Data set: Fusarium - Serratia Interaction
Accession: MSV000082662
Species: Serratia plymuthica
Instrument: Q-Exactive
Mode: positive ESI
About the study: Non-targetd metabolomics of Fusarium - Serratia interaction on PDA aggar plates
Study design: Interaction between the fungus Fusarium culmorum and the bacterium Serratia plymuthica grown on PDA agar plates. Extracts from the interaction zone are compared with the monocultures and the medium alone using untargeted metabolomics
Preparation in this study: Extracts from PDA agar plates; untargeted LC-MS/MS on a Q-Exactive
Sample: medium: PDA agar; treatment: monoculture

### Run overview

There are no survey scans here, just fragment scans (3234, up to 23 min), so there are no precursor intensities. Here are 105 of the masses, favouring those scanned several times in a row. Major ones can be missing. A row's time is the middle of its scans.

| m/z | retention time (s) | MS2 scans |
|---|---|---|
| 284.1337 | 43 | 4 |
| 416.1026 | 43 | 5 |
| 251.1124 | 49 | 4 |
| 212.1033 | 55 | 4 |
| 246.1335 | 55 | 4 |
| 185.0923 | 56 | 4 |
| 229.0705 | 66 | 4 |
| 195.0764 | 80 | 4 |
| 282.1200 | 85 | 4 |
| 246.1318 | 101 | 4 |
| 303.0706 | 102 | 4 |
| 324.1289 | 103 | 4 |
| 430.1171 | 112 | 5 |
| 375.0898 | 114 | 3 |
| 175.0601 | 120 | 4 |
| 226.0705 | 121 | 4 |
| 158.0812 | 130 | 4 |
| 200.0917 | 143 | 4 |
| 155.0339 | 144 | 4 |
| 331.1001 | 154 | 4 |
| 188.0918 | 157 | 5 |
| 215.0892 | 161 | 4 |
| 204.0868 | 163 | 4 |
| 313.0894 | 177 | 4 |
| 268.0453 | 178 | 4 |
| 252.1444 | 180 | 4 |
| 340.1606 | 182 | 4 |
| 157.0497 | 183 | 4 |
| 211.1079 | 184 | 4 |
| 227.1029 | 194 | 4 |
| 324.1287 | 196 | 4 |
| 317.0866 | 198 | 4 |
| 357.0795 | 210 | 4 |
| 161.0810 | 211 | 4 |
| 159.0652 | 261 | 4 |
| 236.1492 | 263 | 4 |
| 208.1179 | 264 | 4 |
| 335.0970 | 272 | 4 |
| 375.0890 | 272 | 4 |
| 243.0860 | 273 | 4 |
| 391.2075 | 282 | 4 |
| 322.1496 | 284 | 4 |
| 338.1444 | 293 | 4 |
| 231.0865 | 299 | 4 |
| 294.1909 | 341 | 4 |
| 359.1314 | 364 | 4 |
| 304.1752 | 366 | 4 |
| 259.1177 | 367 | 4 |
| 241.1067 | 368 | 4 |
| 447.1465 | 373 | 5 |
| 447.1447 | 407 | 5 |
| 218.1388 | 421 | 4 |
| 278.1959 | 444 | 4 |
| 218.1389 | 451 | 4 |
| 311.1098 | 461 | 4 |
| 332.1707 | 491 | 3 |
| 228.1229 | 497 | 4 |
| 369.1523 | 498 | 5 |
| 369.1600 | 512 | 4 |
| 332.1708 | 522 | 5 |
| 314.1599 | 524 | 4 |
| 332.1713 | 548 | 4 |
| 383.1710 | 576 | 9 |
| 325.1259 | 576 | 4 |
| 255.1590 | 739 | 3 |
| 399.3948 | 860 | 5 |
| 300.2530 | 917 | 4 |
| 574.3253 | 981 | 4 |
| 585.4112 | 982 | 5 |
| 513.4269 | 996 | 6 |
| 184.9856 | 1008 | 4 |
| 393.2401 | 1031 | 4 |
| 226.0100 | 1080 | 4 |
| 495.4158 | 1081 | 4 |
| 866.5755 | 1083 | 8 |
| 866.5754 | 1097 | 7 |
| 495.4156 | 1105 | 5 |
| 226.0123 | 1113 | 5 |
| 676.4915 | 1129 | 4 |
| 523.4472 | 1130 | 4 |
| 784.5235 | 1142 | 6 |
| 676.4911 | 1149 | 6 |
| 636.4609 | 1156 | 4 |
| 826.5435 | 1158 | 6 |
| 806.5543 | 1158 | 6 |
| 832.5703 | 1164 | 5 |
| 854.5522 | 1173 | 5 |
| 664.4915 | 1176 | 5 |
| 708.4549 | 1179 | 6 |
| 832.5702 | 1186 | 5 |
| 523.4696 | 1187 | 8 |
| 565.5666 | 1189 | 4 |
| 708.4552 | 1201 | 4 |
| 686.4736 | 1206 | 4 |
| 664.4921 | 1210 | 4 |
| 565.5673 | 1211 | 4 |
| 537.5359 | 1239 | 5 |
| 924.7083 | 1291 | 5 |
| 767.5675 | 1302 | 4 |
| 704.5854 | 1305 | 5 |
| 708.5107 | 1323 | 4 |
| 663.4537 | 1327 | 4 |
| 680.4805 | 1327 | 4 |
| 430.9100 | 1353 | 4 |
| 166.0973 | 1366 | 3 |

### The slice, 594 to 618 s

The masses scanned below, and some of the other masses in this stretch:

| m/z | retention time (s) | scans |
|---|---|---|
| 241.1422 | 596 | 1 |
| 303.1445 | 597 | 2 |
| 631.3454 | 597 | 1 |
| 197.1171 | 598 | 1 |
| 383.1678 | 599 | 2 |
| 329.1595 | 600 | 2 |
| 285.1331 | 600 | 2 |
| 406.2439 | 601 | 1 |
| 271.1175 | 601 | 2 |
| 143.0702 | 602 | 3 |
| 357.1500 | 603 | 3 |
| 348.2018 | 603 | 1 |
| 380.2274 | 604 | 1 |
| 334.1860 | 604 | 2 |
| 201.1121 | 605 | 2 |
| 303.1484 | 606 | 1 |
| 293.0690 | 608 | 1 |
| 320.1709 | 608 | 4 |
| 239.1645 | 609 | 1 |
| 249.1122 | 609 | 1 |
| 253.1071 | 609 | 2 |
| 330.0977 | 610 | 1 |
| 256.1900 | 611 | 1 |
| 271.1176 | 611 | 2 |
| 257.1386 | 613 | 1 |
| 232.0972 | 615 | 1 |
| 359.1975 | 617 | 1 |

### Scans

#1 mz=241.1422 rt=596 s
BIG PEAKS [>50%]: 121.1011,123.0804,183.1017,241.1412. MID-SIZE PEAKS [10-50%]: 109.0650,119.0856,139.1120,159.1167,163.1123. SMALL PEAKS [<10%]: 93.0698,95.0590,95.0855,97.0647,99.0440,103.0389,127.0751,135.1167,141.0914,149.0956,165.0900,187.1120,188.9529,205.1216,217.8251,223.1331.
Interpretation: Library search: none. Ranked ion formulas (unconfirmed): C13H21O4+ 0.80. The first would be C13H20O4 as [M+H]+. Under C13H21O4+: assigned ions: 183.1017 C10H15O3+, 163.1123 C11H15O+, 159.1167 C12H15+, 123.0804 C8H11O+, 121.1011 C9H13+, 109.0650 C7H9O+.

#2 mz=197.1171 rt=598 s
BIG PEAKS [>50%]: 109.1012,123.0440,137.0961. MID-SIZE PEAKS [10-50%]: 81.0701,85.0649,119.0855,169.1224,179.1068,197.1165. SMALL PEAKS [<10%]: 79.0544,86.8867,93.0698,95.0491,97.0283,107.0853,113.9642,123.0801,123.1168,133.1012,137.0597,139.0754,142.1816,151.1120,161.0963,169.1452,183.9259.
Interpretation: Peaks explained: 137.0961 C9H13O+, 109.1012 C8H13+. The ion is C11H17O3+. Confidence 0.99.

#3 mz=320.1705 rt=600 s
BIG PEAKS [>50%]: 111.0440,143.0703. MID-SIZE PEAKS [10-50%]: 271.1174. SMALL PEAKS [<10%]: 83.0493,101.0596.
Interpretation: Fragments: 143.0703 C7H11O3+, 111.0440 C6H7O2+. The ion is C14H26NO7+. Confidence 1.00.

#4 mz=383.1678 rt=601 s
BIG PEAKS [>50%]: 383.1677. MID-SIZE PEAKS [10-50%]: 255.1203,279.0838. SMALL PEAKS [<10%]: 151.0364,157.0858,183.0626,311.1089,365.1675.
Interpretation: Fragment formulas: 311.1089 C13H20NaO7+, 279.0838 C12H16NaO6+, 255.1203 C11H20NaO5+, 157.0858 C8H13O3+. The ion is C17H28NaO8+. Confidence 0.92.

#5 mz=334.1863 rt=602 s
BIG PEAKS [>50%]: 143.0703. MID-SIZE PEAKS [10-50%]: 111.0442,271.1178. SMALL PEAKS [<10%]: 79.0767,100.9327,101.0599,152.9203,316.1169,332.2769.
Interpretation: Assigned ions: 271.1178 C13H19O6+, 143.0703 C7H11O3+, 111.0442 C6H7O2+. Likely formula C15H24O7 ([M+NH4]+, ion C15H28NO7+). Confidence 0.90.

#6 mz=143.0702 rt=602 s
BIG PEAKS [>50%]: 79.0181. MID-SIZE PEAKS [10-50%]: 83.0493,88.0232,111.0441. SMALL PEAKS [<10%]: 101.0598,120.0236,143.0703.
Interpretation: Fragment formulas: 111.0441 C6H7O2+, 83.0493 C5H7O+, 79.0181 C5H3O+. The ion is C7H11O3+. Confidence 1.00.
Candidates for C7H10O3 [M+H]+, with the chance of each: 4,4-dimethoxycyclopent-2-en-1-one, COC1(OC)C=CC(=O)C1, p=0.25 | 3,4-dimethoxycyclopent-2-en-1-one, COC1=CC(=O)CC1OC, p=0.11 | 3,5-dimethoxycyclopent-2-en-1-one, COC1=CC(=O)C(OC)C1, p=0.03 | none of these, p=0.61

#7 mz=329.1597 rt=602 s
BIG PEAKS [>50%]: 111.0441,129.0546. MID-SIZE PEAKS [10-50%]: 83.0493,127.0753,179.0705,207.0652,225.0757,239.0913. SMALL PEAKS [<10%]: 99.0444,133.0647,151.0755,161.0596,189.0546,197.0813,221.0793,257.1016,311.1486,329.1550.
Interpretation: Peaks explained: 239.0913 C12H15O5+, 129.0546 C6H9O3+, 127.0753 C7H11O2+, 111.0441 C6H7O2+. Ion formula probably C16H25O7+. Confidence 0.50.

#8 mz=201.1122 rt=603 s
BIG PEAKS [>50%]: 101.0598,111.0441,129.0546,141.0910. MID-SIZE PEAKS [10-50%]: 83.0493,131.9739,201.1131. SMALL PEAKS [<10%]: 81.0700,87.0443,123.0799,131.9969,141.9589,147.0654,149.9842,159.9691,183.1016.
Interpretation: Fragments: 141.0910 C8H13O2+, 129.0546 C6H9O3+, 111.0441 C6H7O2+. The ion is C10H17O4+. Confidence 0.99.

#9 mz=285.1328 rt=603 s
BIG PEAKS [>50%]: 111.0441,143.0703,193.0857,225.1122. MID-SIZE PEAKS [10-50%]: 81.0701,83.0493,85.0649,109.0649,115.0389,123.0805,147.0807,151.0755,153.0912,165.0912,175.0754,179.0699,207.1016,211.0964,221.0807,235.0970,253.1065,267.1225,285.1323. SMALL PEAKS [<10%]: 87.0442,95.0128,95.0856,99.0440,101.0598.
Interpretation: The ion is C14H21O6+. Confidence 0.99.

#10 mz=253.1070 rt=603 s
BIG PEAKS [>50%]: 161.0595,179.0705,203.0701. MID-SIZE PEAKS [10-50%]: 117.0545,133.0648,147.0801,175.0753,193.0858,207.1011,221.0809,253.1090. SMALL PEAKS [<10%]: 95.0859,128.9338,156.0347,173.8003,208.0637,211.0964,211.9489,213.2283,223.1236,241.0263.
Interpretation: Fragment formulas: 203.0701 C12H11O3+, 179.0705 C10H11O3+, 175.0753 C11H11O2+, 161.0595 C10H9O2+. Likely formula C13H16O5 ([M+H]+, ion C13H17O5+). Confidence 0.79.
Candidates for C13H16O5 [M+H]+, with the chance of each: 5-methoxy-3-(4-methoxyphenyl)-5-oxopentanoic acid, COC(=O)CC(CC(=O)O)c1ccc(OC)cc1 (in silico), p=0.04 | Stoloniferol A, COC1(C)Cc2c(C)c(O)c(C)c(O)c2C(=O)O1, p=0.04 | dimethyl 2-benzyl-2-hydroxybutanedioate, COC(=O)CC(O)(Cc1ccccc1)C(=O)OC, p=0.03 | none of these, p=0.89

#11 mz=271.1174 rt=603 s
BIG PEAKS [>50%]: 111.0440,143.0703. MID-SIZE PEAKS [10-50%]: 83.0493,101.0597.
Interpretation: Assigned product ions: 143.0703 C7H11O3+, 111.0440 C6H7O2+. Ion formula probably C13H19O6+. Confidence 0.68.

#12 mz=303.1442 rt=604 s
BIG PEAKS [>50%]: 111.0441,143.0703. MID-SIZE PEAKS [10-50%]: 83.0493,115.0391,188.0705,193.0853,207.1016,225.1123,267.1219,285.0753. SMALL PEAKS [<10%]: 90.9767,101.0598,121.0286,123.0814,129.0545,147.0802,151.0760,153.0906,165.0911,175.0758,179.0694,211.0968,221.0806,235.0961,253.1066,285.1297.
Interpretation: Peaks explained: 267.1219 C14H19O5+, 225.1123 C12H17O4+, 193.0853 C11H13O3+, 143.0703 C7H11O3+, 111.0441 C6H7O2+, 83.0493 C5H7O+. The ion is C14H23O7+. Confidence 0.99.
Candidates for C14H22O7 [M+H]+, with the chance of each: 6-O-(6-methoxy-6-oxohexanoyl) 1-O-methyl hexanedioate, COC(=O)CCCCC(=O)OC(=O)CCCCC(=O)OC, p=0.11 | none of these, p=0.89

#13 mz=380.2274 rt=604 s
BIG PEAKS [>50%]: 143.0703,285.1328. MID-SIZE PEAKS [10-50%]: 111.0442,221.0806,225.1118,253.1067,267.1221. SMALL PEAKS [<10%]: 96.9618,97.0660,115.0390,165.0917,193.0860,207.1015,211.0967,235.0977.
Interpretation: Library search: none. Ranked ion formulas (unconfirmed): C17H34NO8+ 0.52. The first would be C17H30O8 as [M+NH4]+. Under C17H34NO8+: fragment formulas: 285.1328 C14H21O6+, 267.1221 C14H19O5+, 193.0860 C11H13O3+, 165.0917 C10H13O2+, 143.0703 C7H11O3+, 111.0442 C6H7O2+.

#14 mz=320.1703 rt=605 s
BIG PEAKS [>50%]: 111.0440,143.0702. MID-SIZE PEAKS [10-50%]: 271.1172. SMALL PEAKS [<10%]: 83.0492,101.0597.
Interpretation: Peaks explained: 271.1172 C13H19O6+, 143.0702 C7H11O3+, 111.0440 C6H7O2+, 83.0492 C5H7O+. The ion is C14H26NO7+. Confidence 1.00.

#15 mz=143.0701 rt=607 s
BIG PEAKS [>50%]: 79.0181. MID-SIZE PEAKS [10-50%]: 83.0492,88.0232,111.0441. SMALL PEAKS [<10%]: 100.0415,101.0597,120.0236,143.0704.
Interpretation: Fragments: 111.0441 C6H7O2+, 101.0597 C5H9O2+, 83.0492 C5H7O+, 79.0181 C5H3O+. The ion is C7H11O3+. Confidence 0.98.
Candidates for C7H10O3 [M+H]+, with the chance of each: Glycidyl methacrylate, C=C(C)C(=O)OCC1CO1, p=0.19 | Diallyl carbonate, C=CCOC(=O)OCC=C, p=0.04 | none of these, p=0.77

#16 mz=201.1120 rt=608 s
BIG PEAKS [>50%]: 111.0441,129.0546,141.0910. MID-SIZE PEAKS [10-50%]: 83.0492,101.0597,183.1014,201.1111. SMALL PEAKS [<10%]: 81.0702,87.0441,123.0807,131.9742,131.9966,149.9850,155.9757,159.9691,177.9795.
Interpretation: Fragments: 141.0910 C8H13O2+, 129.0546 C6H9O3+, 111.0441 C6H7O2+. The ion is C10H17O4+. Confidence 0.99.

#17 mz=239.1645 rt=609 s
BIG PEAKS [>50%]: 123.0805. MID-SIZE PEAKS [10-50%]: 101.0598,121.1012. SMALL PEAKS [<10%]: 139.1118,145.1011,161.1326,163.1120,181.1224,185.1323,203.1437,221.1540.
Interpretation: Fragment formulas: 181.1224 C11H17O2+, 163.1120 C11H15O+, 139.1118 C9H15O+, 123.0805 C8H11O+, 121.1012 C9H13+, 101.0598 C5H9O2+. Likely formula C14H22O3 ([M+H]+, ion C14H23O3+). Confidence 0.85.

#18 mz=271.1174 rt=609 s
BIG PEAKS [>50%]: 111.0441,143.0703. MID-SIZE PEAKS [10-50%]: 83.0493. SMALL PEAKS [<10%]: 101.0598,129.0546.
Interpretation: Assigned product ions: 143.0703 C7H11O3+, 111.0441 C6H7O2+, 101.0598 C5H9O2+, 83.0493 C5H7O+. Ion formula probably C13H19O6+. Confidence 0.68.

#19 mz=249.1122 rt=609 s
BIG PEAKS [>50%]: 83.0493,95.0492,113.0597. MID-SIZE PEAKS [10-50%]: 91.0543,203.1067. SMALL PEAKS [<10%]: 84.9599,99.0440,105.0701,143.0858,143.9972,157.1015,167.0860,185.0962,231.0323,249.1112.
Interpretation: Fragment formulas: 113.0597 C6H9O2+, 83.0493 C5H7O+. The ion is C14H17O4+. Confidence 1.00.

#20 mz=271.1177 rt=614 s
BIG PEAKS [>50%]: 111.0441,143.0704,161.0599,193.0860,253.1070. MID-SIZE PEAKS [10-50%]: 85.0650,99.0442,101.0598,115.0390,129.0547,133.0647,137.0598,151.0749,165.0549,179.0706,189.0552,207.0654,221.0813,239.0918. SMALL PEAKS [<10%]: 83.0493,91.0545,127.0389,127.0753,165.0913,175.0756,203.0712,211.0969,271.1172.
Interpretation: Assigned product ions: 253.1070 C13H17O5+, 193.0860 C11H13O3+, 179.0706 C10H11O3+, 161.0599 C10H9O2+, 143.0704 C7H11O3+, 111.0441 C6H7O2+. The ion is C13H19O6+. Confidence 0.99.

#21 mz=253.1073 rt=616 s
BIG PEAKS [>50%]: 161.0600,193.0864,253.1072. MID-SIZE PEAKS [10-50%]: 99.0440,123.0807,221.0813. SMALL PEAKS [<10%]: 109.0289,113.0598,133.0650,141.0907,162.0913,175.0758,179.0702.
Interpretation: Peaks explained: 221.0813 C12H13O4+, 193.0864 C11H13O3+, 175.0758 C11H11O2+, 161.0600 C10H9O2+, 123.0807 C8H11O+, 99.0440 C5H7O2+. The ion is C13H17O5+. Confidence 0.98.

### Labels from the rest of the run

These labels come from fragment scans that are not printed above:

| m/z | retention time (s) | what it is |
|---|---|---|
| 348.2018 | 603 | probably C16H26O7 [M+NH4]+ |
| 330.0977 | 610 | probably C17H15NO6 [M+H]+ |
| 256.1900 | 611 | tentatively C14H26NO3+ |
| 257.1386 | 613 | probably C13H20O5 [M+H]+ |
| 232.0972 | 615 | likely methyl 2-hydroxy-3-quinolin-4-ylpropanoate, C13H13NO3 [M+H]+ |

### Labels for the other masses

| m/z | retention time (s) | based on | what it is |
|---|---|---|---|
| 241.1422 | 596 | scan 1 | unlabelled |
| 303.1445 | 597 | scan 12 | C14H23O7+ |
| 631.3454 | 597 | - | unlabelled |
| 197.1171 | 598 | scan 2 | C11H17O3+ |
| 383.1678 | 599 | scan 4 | C17H28NaO8+ |
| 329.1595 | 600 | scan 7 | tentatively C16H25O7+ |
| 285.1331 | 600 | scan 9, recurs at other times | C14H21O6+ (perhaps background, or a peak's tail) |
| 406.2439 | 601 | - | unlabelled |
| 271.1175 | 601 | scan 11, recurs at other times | tentatively C13H19O6+ (perhaps background, or a peak's tail) |
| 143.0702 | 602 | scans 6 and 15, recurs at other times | C7H11O3+ (perhaps background, or a peak's tail) |
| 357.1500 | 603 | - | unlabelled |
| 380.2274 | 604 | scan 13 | unlabelled |
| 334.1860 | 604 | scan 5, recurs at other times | probably C15H24O7 [M+NH4]+ (perhaps background, or a peak's tail) |
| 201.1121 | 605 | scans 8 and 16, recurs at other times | C10H17O4+ (perhaps background, or a peak's tail) |
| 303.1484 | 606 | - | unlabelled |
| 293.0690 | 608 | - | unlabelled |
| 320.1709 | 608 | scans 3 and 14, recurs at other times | C14H26NO7+ (perhaps background, or a peak's tail) |
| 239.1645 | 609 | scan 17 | probably C14H22O3 [M+H]+ |
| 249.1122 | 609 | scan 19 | C14H17O4+ |
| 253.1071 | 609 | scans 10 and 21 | probably C13H16O5 [M+H]+ |
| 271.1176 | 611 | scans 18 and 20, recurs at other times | tentatively C13H19O6+ (perhaps background, or a peak's tail) |
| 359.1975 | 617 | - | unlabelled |